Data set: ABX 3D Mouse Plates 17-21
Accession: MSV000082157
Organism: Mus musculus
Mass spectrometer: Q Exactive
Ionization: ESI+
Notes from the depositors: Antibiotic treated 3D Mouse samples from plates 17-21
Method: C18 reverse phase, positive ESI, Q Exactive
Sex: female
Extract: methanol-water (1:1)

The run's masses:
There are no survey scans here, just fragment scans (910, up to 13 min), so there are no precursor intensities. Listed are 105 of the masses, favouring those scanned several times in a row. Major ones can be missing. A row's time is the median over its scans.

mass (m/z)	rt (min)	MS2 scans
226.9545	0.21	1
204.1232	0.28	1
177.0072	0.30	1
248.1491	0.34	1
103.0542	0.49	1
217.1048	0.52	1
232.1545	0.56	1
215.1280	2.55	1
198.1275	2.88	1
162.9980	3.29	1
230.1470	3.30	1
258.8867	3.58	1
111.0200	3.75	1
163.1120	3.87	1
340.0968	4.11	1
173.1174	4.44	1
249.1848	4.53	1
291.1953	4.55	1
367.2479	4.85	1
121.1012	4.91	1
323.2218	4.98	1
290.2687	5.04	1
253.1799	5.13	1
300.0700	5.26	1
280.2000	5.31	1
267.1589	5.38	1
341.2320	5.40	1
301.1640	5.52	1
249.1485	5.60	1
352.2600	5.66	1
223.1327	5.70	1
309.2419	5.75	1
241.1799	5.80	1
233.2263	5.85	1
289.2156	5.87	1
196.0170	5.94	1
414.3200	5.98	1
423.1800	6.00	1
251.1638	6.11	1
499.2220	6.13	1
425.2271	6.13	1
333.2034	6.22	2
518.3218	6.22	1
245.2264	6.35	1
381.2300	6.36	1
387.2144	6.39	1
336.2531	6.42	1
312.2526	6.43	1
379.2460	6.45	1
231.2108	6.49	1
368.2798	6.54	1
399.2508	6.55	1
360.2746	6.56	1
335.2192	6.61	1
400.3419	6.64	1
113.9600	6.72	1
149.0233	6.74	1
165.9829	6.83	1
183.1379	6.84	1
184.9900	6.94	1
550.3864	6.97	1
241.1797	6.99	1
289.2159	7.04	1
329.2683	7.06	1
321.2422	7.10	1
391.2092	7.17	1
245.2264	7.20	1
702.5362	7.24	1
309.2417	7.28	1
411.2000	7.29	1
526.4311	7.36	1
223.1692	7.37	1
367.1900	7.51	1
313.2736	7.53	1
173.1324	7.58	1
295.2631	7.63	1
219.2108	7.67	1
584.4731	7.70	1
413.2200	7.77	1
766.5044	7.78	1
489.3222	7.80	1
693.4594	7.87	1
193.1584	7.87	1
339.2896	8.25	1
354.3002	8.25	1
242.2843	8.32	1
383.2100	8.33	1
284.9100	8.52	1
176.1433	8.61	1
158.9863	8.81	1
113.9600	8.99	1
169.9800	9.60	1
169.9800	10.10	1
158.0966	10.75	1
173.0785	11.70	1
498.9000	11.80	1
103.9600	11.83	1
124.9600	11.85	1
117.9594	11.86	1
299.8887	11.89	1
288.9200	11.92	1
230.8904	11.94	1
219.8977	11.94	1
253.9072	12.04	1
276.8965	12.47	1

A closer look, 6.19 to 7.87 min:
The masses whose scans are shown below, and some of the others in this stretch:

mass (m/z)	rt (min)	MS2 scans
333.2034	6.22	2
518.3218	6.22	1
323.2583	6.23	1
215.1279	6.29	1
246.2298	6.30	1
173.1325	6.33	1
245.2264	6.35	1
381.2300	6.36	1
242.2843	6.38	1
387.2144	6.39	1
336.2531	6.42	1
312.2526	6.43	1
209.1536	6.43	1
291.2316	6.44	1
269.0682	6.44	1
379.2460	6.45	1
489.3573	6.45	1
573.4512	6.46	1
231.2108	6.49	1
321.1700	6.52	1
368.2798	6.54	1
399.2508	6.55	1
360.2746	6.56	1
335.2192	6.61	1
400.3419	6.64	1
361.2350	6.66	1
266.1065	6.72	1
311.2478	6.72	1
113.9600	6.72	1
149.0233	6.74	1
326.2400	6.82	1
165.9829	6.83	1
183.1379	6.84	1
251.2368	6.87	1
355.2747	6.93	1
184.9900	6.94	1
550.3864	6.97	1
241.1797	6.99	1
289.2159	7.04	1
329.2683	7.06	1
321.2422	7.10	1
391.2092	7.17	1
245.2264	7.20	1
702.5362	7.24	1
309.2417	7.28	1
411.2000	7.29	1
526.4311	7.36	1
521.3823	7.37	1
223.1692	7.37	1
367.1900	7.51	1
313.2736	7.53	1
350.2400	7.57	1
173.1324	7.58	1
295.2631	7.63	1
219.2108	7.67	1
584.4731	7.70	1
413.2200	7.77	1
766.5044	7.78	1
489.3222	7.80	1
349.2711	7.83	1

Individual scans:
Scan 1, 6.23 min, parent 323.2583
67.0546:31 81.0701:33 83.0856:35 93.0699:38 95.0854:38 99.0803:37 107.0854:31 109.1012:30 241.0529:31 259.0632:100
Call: The ion is C20H35O3+. Estimated probability 1.00.
Peak assignments: m/z 109.1012 C8H13+ | m/z 107.0854 C8H11+ | m/z 99.0803 C6H11O+ | m/z 95.0854 C7H11+ | m/z 93.0699 C7H9+ | m/z 83.0856 C6H11+ | m/z 81.0701 C6H9+ | m/z 67.0546 C5H7+

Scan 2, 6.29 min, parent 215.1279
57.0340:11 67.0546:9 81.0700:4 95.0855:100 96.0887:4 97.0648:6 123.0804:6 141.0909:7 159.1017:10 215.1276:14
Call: Ion C11H19O4+, likely [M+H]+ of C11H18O4; structure open. Estimated probability 0.89.
Peak assignments: m/z 215.1276 C11H19O4+ precursor | m/z 159.1017 C8H15O3+ (loss of C3H4O) | m/z 141.0909 C8H13O2+ (loss of C3H6O2) | m/z 123.0804 C8H11O+ (loss of C3H8O3) | m/z 97.0648 C6H9O+ | m/z 95.0855 C7H11+ | m/z 67.0546 C5H7+ | m/z 57.0340 C3H5O+

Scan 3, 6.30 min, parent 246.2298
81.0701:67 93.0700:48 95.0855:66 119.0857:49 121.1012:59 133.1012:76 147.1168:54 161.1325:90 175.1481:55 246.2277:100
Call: The ion is C18H29+. What was isolated is the M+1 isotope of that ion. Estimated probability 0.97.

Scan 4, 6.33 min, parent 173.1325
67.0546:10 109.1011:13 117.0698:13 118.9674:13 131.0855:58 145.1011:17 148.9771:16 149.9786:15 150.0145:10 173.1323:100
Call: The ion is C13H17+. Estimated probability 0.92.
Peak assignments: m/z 173.1323 C13H17+ precursor | m/z 145.1011 C11H13+ (loss of C2H4) | m/z 131.0855 C10H11+ (loss of C3H6) | m/z 117.0698 C9H9+ (loss of C4H8) | m/z 109.1011 C8H13+ (loss of C5H4) | m/z 67.0546 C5H7+

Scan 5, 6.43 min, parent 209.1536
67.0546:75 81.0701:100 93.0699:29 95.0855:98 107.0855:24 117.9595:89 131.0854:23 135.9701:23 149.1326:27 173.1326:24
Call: The ion is C13H21O2+. Estimated probability 1.00.
Peak assignments: m/z 173.1326 C13H17+ (loss of 2 H2O) | m/z 149.1326 C11H17+ (loss of C2H4O2) | m/z 131.0854 C10H11+ | m/z 107.0855 C8H11+ | m/z 95.0855 C7H11+ | m/z 93.0699 C7H9+ | m/z 81.0701 C6H9+ | m/z 67.0546 C5H7+

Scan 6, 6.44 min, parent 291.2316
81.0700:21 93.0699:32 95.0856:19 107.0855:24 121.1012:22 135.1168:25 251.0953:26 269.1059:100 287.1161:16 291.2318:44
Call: The ion is C19H31O2+. Estimated probability 1.00. Class: Fatty Acyls.
Peak assignments: m/z 291.2318 C19H31O2+ precursor | m/z 135.1168 C10H15+ | m/z 121.1012 C9H13+ | m/z 107.0855 C8H11+ | m/z 95.0856 C7H11+ | m/z 93.0699 C7H9+ | m/z 81.0700 C6H9+

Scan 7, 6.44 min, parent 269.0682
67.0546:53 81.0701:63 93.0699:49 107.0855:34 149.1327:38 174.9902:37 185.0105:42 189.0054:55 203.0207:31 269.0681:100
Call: Tentative formulas, best first: C11H14N2O4P+, score 0.89. If right, neutral C11H13N2O4P, [M+H]+. Under C11H14N2O4P+: fragments: 203.0207 C6H8N2O4P+, 189.0054 C5H6N2O4P+, 185.0105 C6H6N2O3P+, 174.9902 C4H4N2O4P+, 107.0855 C8H11+, 93.0699 C7H9+, 81.0701 C6H9+, 67.0546 C5H7+.

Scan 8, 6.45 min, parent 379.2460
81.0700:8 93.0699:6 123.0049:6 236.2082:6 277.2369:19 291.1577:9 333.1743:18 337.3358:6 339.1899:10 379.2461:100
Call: Fragments with one fitting formula: 93.0699 C7H9+, 81.0700 C6H9+.

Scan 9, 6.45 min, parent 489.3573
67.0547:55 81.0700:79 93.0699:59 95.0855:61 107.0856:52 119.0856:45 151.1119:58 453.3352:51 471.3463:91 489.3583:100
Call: The ion is C30H49O5+. Estimated probability 0.99.
Peak assignments: m/z 489.3583 C30H49O5+ precursor | m/z 471.3463 C30H47O4+ (loss of H2O) | m/z 453.3352 C30H45O3+ (loss of 2 H2O) | m/z 151.1119 C10H15O+ | m/z 119.0856 C9H11+ | m/z 107.0856 C8H11+ | m/z 95.0855 C7H11+ | m/z 93.0699 C7H9+ | m/z 81.0700 C6H9+ | m/z 67.0547 C5H7+

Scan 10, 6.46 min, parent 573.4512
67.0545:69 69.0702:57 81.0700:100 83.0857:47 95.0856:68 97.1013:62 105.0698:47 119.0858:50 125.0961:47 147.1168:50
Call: Formula only (level 4): ion C36H61O5+; adduct uncertain.
Peak assignments: m/z 147.1168 C11H15+ | m/z 125.0961 C8H13O+ | m/z 119.0858 C9H11+ | m/z 105.0698 C8H9+ | m/z 97.1013 C7H13+ | m/z 95.0856 C7H11+ | m/z 83.0857 C6H11+ | m/z 81.0700 C6H9+ | m/z 69.0702 C5H9+ | m/z 67.0545 C5H7+

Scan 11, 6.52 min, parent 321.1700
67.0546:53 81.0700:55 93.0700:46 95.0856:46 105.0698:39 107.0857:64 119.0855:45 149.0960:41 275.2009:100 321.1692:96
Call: Fragments with one fitting formula: 149.0960 C10H13O+, 119.0855 C9H11+, 107.0857 C8H11+, 105.0698 C8H9+, 95.0856 C7H11+, 93.0700 C7H9+, 81.0700 C6H9+, 67.0546 C5H7+.

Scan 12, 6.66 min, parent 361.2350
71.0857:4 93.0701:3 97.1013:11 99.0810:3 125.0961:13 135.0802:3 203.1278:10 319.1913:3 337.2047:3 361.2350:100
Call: Tentative composition C20H34NaO4+. Estimated probability 0.56.
Peak assignments: m/z 361.2350 C20H34NaO4+ precursor | m/z 203.1278 C10H19O4+ | m/z 135.0802 C9H11O+ | m/z 125.0961 C8H13O+ | m/z 99.0810 C6H11O+ | m/z 97.1013 C7H13+ | m/z 93.0701 C7H9+ | m/z 71.0857 C5H11+

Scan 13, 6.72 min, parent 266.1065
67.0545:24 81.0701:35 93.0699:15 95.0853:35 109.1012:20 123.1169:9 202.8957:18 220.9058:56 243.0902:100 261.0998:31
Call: Fragments with one fitting formula: 123.1169 C9H15+, 109.1012 C8H13+, 95.0853 C7H11+, 93.0699 C7H9+, 81.0701 C6H9+, 67.0545 C5H7+.

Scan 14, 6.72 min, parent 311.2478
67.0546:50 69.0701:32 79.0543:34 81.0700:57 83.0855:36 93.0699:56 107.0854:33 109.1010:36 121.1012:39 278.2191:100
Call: Fragments with one fitting formula: 121.1012 C9H13+, 109.1010 C8H13+, 107.0854 C8H11+, 93.0699 C7H9+, 83.0855 C6H11+, 81.0700 C6H9+, 79.0543 C6H7+, 69.0701 C5H9+, 67.0546 C5H7+.

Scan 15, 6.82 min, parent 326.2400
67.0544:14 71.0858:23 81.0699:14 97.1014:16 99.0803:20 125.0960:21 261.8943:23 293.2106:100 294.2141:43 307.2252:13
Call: Tentative composition C19H33O4+. What was isolated is the M+1 isotope of that ion. Estimated probability 0.78.

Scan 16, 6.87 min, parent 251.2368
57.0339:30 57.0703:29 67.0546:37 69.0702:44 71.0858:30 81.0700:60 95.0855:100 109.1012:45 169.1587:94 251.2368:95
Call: The ion is C17H31O+. Estimated probability 1.00. Class: Organooxygen compounds.
Peak assignments: m/z 251.2368 C17H31O+ precursor | m/z 169.1587 C11H21O+ (loss of C6H10) | m/z 109.1012 C8H13+ | m/z 95.0855 C7H11+ | m/z 81.0700 C6H9+ | m/z 71.0858 C5H11+ | m/z 69.0702 C5H9+ | m/z 67.0546 C5H7+ | m/z 57.0703 C4H9+ | m/z 57.0339 C3H5O+

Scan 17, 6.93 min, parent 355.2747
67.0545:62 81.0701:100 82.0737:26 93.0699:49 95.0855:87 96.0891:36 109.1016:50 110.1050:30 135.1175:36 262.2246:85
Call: Fragments with one fitting formula: 109.1016 C8H13+, 95.0855 C7H11+, 93.0699 C7H9+, 81.0701 C6H9+, 67.0545 C5H7+.

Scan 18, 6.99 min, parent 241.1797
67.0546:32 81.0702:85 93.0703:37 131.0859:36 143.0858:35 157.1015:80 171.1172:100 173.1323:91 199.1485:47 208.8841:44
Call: Tentative composition C14H25O3+. Estimated probability 0.76.
Peak assignments: m/z 173.1323 C13H17+ | m/z 171.1172 C13H15+ | m/z 157.1015 C12H13+ | m/z 143.0858 C11H11+ | m/z 131.0859 C10H11+ | m/z 93.0703 C7H9+ | m/z 81.0702 C6H9+ | m/z 67.0546 C5H7+

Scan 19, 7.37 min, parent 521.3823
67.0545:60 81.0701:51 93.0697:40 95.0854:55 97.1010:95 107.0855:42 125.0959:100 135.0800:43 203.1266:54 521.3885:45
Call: Tentative formulas, best first: C31H53O6+, score 0.48. Fragments with one fitting formula: 125.0959 C8H13O+, 107.0855 C8H11+, 97.1010 C7H13+, 95.0854 C7H11+, 93.0697 C7H9+, 81.0701 C6H9+, 67.0545 C5H7+.

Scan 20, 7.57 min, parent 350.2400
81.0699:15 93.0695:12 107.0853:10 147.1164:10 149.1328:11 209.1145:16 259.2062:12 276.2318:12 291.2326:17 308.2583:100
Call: Fragments with one fitting formula: 149.1328 C11H17+, 147.1164 C11H15+, 107.0853 C8H11+, 93.0695 C7H9+, 81.0699 C6H9+.

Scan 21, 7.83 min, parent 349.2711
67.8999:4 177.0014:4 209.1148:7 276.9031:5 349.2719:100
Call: The ion is C20H38NaO3+. This ion alone may not settle the call.

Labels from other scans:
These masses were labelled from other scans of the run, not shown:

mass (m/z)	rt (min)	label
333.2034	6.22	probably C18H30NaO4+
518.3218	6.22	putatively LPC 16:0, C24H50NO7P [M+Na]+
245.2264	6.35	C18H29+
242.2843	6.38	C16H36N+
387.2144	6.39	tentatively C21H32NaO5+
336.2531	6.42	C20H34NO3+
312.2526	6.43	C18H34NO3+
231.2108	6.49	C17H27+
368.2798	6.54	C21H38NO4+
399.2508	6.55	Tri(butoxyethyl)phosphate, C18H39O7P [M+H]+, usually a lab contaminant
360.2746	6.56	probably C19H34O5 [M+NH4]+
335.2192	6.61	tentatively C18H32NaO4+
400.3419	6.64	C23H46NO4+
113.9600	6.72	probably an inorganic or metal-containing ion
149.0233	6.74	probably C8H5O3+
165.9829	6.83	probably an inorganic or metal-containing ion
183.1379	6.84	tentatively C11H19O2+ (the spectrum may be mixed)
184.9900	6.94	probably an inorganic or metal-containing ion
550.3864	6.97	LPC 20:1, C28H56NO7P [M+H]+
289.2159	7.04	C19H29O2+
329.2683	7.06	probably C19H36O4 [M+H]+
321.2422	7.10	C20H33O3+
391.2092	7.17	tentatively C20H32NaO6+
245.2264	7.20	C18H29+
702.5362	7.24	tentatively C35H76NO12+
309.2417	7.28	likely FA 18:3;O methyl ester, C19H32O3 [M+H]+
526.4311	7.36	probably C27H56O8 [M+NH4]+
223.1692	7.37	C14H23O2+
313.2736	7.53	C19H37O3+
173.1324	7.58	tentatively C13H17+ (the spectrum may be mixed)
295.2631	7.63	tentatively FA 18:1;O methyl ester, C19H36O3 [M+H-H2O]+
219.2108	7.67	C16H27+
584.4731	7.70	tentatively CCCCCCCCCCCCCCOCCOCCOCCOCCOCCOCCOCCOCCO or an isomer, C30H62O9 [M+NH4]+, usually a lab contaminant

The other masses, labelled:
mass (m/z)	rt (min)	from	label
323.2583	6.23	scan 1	C20H35O3+
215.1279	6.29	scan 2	probably C11H18O4 [M+H]+
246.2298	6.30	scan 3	perhaps an isotope peak of C18H29+
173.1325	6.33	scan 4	C13H17+
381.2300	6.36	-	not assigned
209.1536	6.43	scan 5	C13H21O2+
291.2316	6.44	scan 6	C19H31O2+
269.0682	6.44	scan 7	not assigned
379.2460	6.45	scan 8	not assigned
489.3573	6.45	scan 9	C30H49O5+
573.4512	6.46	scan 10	C36H61O5+
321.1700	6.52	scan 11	not assigned
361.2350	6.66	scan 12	tentatively C20H34NaO4+
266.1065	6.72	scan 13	not assigned
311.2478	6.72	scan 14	not assigned
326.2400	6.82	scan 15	perhaps an isotope peak of C19H33O4+
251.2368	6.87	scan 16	C17H31O+
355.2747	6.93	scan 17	not assigned
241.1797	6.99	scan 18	tentatively C14H25O3+
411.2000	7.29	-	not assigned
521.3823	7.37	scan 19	not assigned
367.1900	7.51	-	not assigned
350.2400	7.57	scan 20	not assigned
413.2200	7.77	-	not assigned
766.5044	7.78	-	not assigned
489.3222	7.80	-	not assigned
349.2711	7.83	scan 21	probably C20H38NaO3+